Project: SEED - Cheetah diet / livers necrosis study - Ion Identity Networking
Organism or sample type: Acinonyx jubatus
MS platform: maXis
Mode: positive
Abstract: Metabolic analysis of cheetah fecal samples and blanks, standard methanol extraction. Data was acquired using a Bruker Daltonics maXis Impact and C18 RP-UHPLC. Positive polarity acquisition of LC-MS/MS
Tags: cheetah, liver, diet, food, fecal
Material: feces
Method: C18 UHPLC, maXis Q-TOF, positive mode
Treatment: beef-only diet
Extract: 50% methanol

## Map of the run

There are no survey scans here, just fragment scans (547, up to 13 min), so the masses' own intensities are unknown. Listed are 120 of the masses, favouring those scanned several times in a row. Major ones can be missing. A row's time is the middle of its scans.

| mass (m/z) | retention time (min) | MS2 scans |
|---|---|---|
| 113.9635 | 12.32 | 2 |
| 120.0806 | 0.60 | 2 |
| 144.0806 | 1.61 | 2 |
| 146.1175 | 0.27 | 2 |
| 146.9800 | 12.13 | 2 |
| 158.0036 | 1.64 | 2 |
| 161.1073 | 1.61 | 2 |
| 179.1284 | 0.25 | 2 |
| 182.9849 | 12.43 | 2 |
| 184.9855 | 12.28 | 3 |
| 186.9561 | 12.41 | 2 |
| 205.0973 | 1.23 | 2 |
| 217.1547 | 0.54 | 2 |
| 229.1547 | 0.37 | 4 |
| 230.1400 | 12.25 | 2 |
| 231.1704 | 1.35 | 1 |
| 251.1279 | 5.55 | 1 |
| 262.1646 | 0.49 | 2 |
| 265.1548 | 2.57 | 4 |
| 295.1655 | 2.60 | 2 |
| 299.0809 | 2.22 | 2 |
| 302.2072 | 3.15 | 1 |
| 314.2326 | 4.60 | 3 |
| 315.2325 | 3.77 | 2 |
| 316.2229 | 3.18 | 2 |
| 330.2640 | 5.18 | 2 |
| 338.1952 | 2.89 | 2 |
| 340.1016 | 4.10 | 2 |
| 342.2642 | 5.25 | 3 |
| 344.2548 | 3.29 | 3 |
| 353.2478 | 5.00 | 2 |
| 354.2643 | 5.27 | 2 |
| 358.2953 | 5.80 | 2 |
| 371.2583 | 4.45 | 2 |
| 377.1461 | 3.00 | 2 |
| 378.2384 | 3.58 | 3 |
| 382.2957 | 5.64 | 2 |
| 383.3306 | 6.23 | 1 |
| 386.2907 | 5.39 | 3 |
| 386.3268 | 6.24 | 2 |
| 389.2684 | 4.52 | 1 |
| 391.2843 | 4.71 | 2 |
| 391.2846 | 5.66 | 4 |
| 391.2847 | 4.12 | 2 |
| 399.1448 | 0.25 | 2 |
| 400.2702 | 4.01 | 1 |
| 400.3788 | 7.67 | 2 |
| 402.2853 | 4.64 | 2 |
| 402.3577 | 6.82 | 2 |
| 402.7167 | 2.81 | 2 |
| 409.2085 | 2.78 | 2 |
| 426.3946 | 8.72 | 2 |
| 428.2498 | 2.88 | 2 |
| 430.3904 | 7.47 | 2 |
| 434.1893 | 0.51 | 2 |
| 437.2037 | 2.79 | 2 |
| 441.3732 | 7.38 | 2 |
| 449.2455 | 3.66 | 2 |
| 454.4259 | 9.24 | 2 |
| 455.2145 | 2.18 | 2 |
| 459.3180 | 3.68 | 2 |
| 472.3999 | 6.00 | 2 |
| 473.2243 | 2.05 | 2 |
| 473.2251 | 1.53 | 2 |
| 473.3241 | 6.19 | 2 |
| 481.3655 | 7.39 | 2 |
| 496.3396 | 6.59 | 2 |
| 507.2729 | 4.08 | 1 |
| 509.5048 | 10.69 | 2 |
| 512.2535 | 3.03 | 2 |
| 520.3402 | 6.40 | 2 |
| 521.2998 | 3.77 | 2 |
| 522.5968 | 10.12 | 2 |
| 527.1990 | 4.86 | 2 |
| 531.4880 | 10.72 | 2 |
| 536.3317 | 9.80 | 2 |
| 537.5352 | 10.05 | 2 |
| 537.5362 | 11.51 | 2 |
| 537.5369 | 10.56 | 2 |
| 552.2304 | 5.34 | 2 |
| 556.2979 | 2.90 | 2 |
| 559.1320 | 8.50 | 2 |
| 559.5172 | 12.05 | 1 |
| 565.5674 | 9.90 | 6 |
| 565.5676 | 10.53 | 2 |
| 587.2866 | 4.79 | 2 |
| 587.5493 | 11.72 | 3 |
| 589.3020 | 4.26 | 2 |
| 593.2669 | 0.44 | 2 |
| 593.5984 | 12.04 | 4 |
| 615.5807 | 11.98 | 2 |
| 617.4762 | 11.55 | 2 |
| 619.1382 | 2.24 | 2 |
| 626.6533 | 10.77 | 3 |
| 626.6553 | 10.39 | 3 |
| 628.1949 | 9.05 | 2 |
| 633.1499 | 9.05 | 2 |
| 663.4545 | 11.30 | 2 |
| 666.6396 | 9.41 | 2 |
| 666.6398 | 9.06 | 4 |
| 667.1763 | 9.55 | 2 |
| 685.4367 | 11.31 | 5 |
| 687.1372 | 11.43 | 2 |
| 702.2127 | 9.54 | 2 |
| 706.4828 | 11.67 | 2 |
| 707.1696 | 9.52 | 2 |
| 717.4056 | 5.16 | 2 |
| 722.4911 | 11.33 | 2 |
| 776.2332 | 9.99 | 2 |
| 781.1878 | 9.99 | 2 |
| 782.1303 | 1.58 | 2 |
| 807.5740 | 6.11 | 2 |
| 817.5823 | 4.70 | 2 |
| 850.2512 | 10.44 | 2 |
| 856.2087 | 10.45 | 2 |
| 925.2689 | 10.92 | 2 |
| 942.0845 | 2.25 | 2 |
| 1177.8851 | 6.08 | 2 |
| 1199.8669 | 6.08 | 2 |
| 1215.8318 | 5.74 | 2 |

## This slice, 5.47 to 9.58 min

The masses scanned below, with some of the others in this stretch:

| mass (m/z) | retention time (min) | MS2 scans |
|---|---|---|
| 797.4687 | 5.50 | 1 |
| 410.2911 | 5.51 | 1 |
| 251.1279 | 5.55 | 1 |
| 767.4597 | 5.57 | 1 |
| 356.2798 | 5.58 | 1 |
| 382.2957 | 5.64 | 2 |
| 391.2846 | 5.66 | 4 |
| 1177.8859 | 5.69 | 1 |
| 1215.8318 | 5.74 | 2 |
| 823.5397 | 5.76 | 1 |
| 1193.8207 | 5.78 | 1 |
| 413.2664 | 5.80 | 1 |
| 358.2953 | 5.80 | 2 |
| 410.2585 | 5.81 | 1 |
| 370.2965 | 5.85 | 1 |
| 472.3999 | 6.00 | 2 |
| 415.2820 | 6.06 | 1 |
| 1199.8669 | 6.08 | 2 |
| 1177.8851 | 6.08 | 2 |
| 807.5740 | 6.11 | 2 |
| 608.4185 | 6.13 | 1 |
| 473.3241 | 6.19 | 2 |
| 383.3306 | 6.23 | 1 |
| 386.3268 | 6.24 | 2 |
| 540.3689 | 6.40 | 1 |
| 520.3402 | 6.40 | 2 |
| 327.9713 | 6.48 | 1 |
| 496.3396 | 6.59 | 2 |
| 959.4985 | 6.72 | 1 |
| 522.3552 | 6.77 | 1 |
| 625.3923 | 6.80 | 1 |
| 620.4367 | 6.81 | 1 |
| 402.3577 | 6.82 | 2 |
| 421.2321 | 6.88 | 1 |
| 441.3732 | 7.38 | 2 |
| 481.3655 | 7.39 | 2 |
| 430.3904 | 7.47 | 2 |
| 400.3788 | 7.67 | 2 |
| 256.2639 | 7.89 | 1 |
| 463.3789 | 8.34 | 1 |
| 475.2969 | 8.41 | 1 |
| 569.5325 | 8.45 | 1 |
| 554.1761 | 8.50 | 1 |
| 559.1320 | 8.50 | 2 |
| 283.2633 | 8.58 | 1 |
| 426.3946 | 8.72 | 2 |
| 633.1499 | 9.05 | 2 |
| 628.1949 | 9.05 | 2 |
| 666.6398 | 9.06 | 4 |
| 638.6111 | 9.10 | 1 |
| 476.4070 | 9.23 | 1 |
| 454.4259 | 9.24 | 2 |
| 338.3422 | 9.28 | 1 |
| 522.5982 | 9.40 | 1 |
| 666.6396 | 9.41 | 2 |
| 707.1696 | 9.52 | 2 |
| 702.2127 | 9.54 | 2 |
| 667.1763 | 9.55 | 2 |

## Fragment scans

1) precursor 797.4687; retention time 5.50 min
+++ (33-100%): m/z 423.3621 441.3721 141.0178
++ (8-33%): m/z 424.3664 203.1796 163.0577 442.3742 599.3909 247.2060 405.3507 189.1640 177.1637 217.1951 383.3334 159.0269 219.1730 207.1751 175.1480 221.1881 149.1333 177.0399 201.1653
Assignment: Fragments: 441.3721 C30H49O2+, 423.3621 C30H47O+, 405.3507 C30H45+, 247.2060 C17H27O+, 203.1796 C15H23+, 141.0178 C6H5O4+. Tentatively Soyasaponin III, CC1(C)CC(O)C2(C)CCC3(C)C(=CCC4C5(C)CCC(OC6OC(C(=O)O)C(O)C(O)C6OC6OC(CO)C(O)C(O)C6O)C(C)(CO)C5CCC43C)C2C1 or a related isomer (C42H68O14, [M+H]+). Likely class: Prenol lipids.

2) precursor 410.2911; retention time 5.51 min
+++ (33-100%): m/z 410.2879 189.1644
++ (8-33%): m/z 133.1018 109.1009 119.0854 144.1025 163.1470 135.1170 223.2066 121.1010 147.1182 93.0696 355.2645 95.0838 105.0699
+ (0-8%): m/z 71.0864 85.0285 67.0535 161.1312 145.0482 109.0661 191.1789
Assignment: A weak lead: CAR 16:3;O, C23H39NO5, [M+H]+. A better scan would help confirm this.

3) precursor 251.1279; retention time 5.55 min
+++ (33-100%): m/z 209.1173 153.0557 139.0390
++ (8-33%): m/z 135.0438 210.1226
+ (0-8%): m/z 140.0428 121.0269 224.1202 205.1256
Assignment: Losses from the precursor: C2H2O to 209.1173. Assigned product ions: 209.1173 C12H17O3+, 139.0390 C7H7O3+, 135.0438 C8H7O2+. Ion C14H19O4+, likely [M+H]+ of C14H18O4; structure open.

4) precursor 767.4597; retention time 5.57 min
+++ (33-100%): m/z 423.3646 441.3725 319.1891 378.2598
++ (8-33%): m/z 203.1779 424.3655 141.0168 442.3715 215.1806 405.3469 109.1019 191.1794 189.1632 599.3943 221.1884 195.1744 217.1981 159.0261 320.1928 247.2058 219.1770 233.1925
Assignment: Tentative composition C41H67O13+. Another ion of the same compound would help confirm this.

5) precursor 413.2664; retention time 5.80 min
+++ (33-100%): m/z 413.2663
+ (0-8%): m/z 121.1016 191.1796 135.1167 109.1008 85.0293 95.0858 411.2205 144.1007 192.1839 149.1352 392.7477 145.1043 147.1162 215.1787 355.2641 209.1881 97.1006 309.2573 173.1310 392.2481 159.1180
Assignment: Assigned product ions: 191.1796 C14H23+, 135.1167 C10H15+, 121.1016 C9H13+, 109.1008 C8H13+, 95.0858 C7H11+, 85.0293 C4H5O2+. Tentatively 12-Ketolithocholic acid, CC(CCC(=O)O)C1CCC2C3CCC4CC(O)CCC4(C)C3CC(=O)C12C or a related isomer (C24H38O4, [M+Na]+).
Structure candidates for C24H38O4 [M+Na]+, most likely first: 12-Ketolithocholic acid, CC(CCC(=O)O)C1CCC2C3CCC4CC(O)CCC4(C)C3CC(=O)C12C: 0.45 | CC(CCC(=O)O)C1CCC2C3CC(=O)C4CC(O)CCC4(C)C3CCC12C: 0.06 | 3a,7k-chenodeoxy-cholic-acid, CC(CCC(=O)O)C1CCC2C3C(=O)CC4CC(O)CCC4(C)C3CCC12C: 0.05 | 7beta-Hydroxy-12-oxo-5beta-cholan-24-oic Acid, CC(CCC(=O)O)C1CCC2C3C(O)CC4CCCCC4(C)C3CC(=O)C12C: 0.04 | 3beta-Hydroxy-11-oxo-5beta-cholan-24-oic Acid, CC(CCC(=O)O)C1CCC2C3CCC4CC(O)CCC4(C)C3C(=O)CC12C: 0.04 | something else: 0.36

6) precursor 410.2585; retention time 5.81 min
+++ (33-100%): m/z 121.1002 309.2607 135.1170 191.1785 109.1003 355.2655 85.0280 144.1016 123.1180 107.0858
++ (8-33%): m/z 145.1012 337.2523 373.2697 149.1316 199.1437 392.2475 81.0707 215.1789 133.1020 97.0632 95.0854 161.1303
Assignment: Losses from the precursor: H2O to 392.2475. By mass alone: 145.1012 C11H13+, 144.1016 C7H14NO2+, 135.1170 C10H15+, 107.0858 C8H11+, 85.0280 C4H5O2+. No confident formula. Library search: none.

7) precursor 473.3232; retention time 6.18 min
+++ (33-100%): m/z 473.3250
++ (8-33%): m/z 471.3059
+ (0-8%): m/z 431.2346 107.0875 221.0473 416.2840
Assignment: Tentative composition C27H46NaO5+. A better scan would help confirm this.

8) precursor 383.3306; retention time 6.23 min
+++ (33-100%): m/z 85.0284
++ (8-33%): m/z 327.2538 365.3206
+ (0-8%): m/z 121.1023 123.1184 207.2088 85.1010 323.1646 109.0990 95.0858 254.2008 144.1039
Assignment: Losses from the precursor: H2O to 365.3206. Composition C27H43O+; not identified further. A better scan would help confirm this. Some main peaks are unassigned, so the spectrum may be mixed.

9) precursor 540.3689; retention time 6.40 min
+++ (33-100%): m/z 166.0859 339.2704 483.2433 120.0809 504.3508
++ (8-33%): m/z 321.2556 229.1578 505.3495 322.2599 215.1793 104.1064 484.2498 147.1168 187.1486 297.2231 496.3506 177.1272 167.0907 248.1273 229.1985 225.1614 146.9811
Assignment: Fragments: 229.1578 C16H21O+, 215.1793 C16H23+, 166.0859 C9H12NO2+, 147.1168 C11H15+, 120.0809 C8H10N+, 104.1064 C5H14NO+. Ion C33H50NO5+, likely [M+H]+ of C33H49NO5; structure open. Likely class: Steroids and steroid derivatives.
Structure candidates for C33H49NO5 [M+H]+, most likely first: Phe-DCA, CC(CCC(=O)NC(Cc1ccccc1)C(=O)O)C1CCC2C3CCC4CC(O)CCC4(C)C3CC(O)C12C: 0.09 | Phenylalanine conjugated chenodeoxycholic acid, CC(CCC(=O)NC(Cc1ccccc1)C(=O)O)C1CCC2C3C(O)CC4CC(O)CCC4(C)C3CCC12C: 0.07 | something else: 0.84

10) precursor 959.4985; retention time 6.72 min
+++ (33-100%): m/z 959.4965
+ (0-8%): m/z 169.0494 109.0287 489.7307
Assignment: Tentative composition C49H76NaO17+. A better scan would help confirm this.

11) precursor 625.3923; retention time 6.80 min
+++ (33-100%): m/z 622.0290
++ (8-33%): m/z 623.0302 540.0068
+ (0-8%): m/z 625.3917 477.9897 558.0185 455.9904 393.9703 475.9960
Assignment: Tentative composition C34H57O10+. This spectrum alone may not be enough to confirm it. Some main peaks are unassigned, so the spectrum may be mixed.

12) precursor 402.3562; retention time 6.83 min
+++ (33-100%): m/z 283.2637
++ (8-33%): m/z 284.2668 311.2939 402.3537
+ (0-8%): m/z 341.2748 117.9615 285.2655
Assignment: Assigned ions: 311.2939 C20H39O2+, 283.2637 C18H35O2+. Tentatively 2-hexadecanoyloxyethyl-bis(2-hydroxyethyl)-methylazanium, CCCCCCCCCCCCCCCC(=O)OCC[N+](C)(CCO)CCO or a related isomer (C23H48NO4, [M]+).

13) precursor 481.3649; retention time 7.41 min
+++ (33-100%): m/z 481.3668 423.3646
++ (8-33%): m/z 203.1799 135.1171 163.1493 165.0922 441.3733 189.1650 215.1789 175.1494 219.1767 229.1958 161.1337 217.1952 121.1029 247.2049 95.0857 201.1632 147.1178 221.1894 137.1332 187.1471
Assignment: Ion C30H50NaO3+, likely [M+Na]+ of C30H50O3; structure open.

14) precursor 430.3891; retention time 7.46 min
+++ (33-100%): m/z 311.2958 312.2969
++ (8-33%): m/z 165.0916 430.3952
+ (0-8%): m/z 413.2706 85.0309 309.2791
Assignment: Composition C25H52NO4+; not identified further. A better scan would help confirm this.

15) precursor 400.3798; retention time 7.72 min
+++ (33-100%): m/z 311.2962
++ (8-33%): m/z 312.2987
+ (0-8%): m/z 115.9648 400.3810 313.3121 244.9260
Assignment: Composition C24H50NO3+; not identified further. A better scan would help confirm this.

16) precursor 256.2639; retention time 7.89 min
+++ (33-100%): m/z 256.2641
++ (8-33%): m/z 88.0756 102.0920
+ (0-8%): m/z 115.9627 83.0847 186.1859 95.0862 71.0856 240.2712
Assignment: Composition C16H34NO+; not identified further. A better scan would help confirm this.

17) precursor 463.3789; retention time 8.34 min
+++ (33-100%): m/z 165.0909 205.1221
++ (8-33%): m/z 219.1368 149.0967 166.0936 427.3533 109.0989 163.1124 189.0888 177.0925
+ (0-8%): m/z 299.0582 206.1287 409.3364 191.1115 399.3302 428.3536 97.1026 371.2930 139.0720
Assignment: Ion C29H51O4+, likely [M+H]+ of C29H50O4; structure open. A better scan would help confirm this.
Structure candidates for C29H50O4 [M+H]+, most likely first: Cc1c(C)c2c(c(C)c1O)CCC(C)(CCCC(C)CCCC(C)(O)CCCC(C)(C)O)O2: 0.22 | Cc1c(C)c2c(c(C)c1O)CCC(C)(CCCC(C)CC(O)CC(C)CCCC(C)(C)O)O2: 0.08 | something else: 0.70

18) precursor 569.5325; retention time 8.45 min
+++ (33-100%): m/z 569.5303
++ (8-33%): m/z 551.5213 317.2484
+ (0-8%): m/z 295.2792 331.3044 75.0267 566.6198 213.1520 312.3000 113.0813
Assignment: Likely inorganic or metal-containing ion. A better scan would help confirm this.

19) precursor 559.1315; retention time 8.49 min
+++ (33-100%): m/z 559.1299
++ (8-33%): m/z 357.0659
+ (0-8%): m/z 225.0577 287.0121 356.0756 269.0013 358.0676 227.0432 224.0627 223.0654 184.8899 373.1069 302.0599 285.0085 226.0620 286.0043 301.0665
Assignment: Likely siloxane background ion. A better scan would help confirm this.

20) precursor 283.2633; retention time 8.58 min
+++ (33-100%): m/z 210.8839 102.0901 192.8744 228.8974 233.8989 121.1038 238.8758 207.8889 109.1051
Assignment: Ion C18H35O2+, likely [M+H]+ of C18H34O2; structure open. Some main peaks are unassigned, so the spectrum may be mixed.

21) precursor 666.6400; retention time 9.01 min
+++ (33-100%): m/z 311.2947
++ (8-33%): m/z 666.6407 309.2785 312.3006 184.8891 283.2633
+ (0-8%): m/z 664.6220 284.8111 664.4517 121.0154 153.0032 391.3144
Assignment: Fragment formulas: 311.2947 C20H39O2+, 309.2785 C20H37O2+, 283.2633 C18H35O2+. Tentative composition C42H84NO4+.

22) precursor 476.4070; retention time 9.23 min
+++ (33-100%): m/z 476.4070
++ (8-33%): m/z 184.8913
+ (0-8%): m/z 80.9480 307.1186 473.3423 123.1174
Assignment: Composition C28H55NNaO3+; not identified further. Another ion of the same compound would help confirm this.

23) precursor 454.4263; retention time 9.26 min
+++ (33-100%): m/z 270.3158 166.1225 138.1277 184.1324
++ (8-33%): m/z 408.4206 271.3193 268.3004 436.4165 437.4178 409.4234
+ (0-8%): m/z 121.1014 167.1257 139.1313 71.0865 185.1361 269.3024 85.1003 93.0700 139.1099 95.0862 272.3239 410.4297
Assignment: Losses from the precursor: H2O to 436.4165, CH2O2 to 408.4206. Assigned product ions: 270.3158 C18H40N+, 166.1225 C10H16NO+, 138.1277 C9H16N+. Tentatively 10-(octadecylamino)-10-oxodecanoic acid, CCCCCCCCCCCCCCCCCCNC(=O)CCCCCCCCC(=O)O or a related isomer (C28H55NO3, [M+H]+).

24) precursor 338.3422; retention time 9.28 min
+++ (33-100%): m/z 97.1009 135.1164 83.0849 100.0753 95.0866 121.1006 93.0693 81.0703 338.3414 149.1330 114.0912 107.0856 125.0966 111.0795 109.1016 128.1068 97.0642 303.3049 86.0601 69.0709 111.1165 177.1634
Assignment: Losses from the precursor: H2O + NH3 to 303.3049. Assigned ions: 135.1164 C10H15+, 97.1009 C7H13+, 83.0849 C6H11+. Ion C22H44NO+, likely [M+H]+ of C22H43NO; structure open. Likely class: Fatty Acyls.

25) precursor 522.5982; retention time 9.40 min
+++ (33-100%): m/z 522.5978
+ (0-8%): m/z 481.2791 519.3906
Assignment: Tentative composition C36H76N+. A better scan would help confirm this.

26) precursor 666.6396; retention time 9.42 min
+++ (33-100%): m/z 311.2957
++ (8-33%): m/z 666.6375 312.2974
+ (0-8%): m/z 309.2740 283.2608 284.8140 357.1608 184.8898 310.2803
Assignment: Likely siloxane background ion. A better scan would help confirm this.

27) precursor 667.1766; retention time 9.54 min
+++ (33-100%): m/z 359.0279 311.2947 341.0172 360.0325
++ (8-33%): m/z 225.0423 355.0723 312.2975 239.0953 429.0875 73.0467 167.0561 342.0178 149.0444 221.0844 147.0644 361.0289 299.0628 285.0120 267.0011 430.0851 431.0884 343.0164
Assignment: Likely siloxane background ion.

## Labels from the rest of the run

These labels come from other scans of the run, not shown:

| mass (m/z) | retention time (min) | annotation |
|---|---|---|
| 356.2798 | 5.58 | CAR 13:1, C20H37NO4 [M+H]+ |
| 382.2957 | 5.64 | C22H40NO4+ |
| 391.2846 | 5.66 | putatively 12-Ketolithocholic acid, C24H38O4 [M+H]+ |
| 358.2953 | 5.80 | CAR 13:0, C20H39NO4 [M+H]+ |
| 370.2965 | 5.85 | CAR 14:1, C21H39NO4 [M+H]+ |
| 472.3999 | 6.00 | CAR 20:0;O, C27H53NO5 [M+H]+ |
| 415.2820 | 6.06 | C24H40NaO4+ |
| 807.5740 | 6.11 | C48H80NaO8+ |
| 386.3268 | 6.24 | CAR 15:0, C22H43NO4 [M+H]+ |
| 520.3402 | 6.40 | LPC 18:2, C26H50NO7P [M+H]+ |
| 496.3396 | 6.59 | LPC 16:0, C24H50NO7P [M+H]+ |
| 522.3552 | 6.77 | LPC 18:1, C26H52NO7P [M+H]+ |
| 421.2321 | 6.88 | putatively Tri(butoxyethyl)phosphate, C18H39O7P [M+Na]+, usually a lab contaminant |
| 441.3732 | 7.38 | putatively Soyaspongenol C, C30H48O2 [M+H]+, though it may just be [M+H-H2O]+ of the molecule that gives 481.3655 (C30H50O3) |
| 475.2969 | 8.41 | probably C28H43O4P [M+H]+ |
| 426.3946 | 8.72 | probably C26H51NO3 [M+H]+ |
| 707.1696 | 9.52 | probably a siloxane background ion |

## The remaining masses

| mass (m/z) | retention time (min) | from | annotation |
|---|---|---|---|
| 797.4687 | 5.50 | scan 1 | tentatively Soyasaponin III or an isomer, C42H68O14 [M+H]+ |
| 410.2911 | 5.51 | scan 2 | tentatively CAR 16:3;O, C23H39NO5 [M+H]+ |
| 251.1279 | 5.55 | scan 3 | probably C14H18O4 [M+H]+ |
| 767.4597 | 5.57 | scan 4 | tentatively C41H67O13+ |
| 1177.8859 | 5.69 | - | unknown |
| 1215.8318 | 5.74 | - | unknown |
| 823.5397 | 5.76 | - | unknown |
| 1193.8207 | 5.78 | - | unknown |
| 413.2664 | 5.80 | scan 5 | tentatively 12-Ketolithocholic acid or an isomer, C24H38O4 [M+Na]+ |
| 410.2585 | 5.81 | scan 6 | unknown |
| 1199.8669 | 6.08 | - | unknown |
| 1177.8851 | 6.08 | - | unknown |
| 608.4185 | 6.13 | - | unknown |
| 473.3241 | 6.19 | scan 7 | tentatively C27H46NaO5+ |
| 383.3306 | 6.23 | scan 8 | probably C27H43O+ (the spectrum may be mixed) |
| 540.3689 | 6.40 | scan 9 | probably C33H49NO5 [M+H]+ |
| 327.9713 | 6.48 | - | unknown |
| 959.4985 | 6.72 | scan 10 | tentatively C49H76NaO17+ |
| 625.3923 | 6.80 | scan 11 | tentatively C34H57O10+ (the spectrum may be mixed) |
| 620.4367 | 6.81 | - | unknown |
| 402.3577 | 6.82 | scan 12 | tentatively 2-hexadecanoyloxyethyl-bis(2-hydroxyethyl)-methylazanium or an isomer, C23H48NO4 [M]+, usually a lab contaminant |
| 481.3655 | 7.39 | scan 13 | probably C30H50O3 [M+Na]+ |
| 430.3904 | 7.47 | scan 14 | probably C25H52NO4+ |
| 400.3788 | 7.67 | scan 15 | probably C24H50NO3+ |
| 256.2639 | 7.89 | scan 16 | probably C16H34NO+ |
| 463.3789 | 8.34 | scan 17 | probably C29H50O4 [M+H]+ |
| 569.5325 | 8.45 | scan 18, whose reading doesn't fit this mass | unknown |
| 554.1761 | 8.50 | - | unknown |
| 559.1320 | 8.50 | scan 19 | probably a siloxane background ion |
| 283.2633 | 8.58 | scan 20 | probably C18H34O2 [M+H]+ (the spectrum may be mixed) |
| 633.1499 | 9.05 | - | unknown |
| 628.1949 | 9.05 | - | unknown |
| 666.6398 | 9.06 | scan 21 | tentatively C42H84NO4+ |
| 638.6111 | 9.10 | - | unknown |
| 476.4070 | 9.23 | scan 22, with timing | probably [M+Na]+ of the molecule that gives 454.4259 (tentatively 10-(octadecylamino)-10-oxodecanoic acid or an isomer), usually a lab contaminant |
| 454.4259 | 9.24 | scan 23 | tentatively 10-(octadecylamino)-10-oxodecanoic acid or an isomer, C28H55NO3 [M+H]+, usually a lab contaminant |
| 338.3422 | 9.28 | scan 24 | probably C22H43NO [M+H]+ |
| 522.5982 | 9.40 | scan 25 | tentatively C36H76N+ |
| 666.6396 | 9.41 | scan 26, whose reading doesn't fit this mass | unknown |
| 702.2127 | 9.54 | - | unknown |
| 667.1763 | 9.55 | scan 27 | probably a siloxane background ion |

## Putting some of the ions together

- At 9.24 min, 2 masses probably come from one molecule, tentatively 10-(octadecylamino)-10-oxodecanoic acid or an isomer (C28H55NO3), usually a lab contaminant: 454.4259 [M+H]+ and 476.4070 [M+Na]+.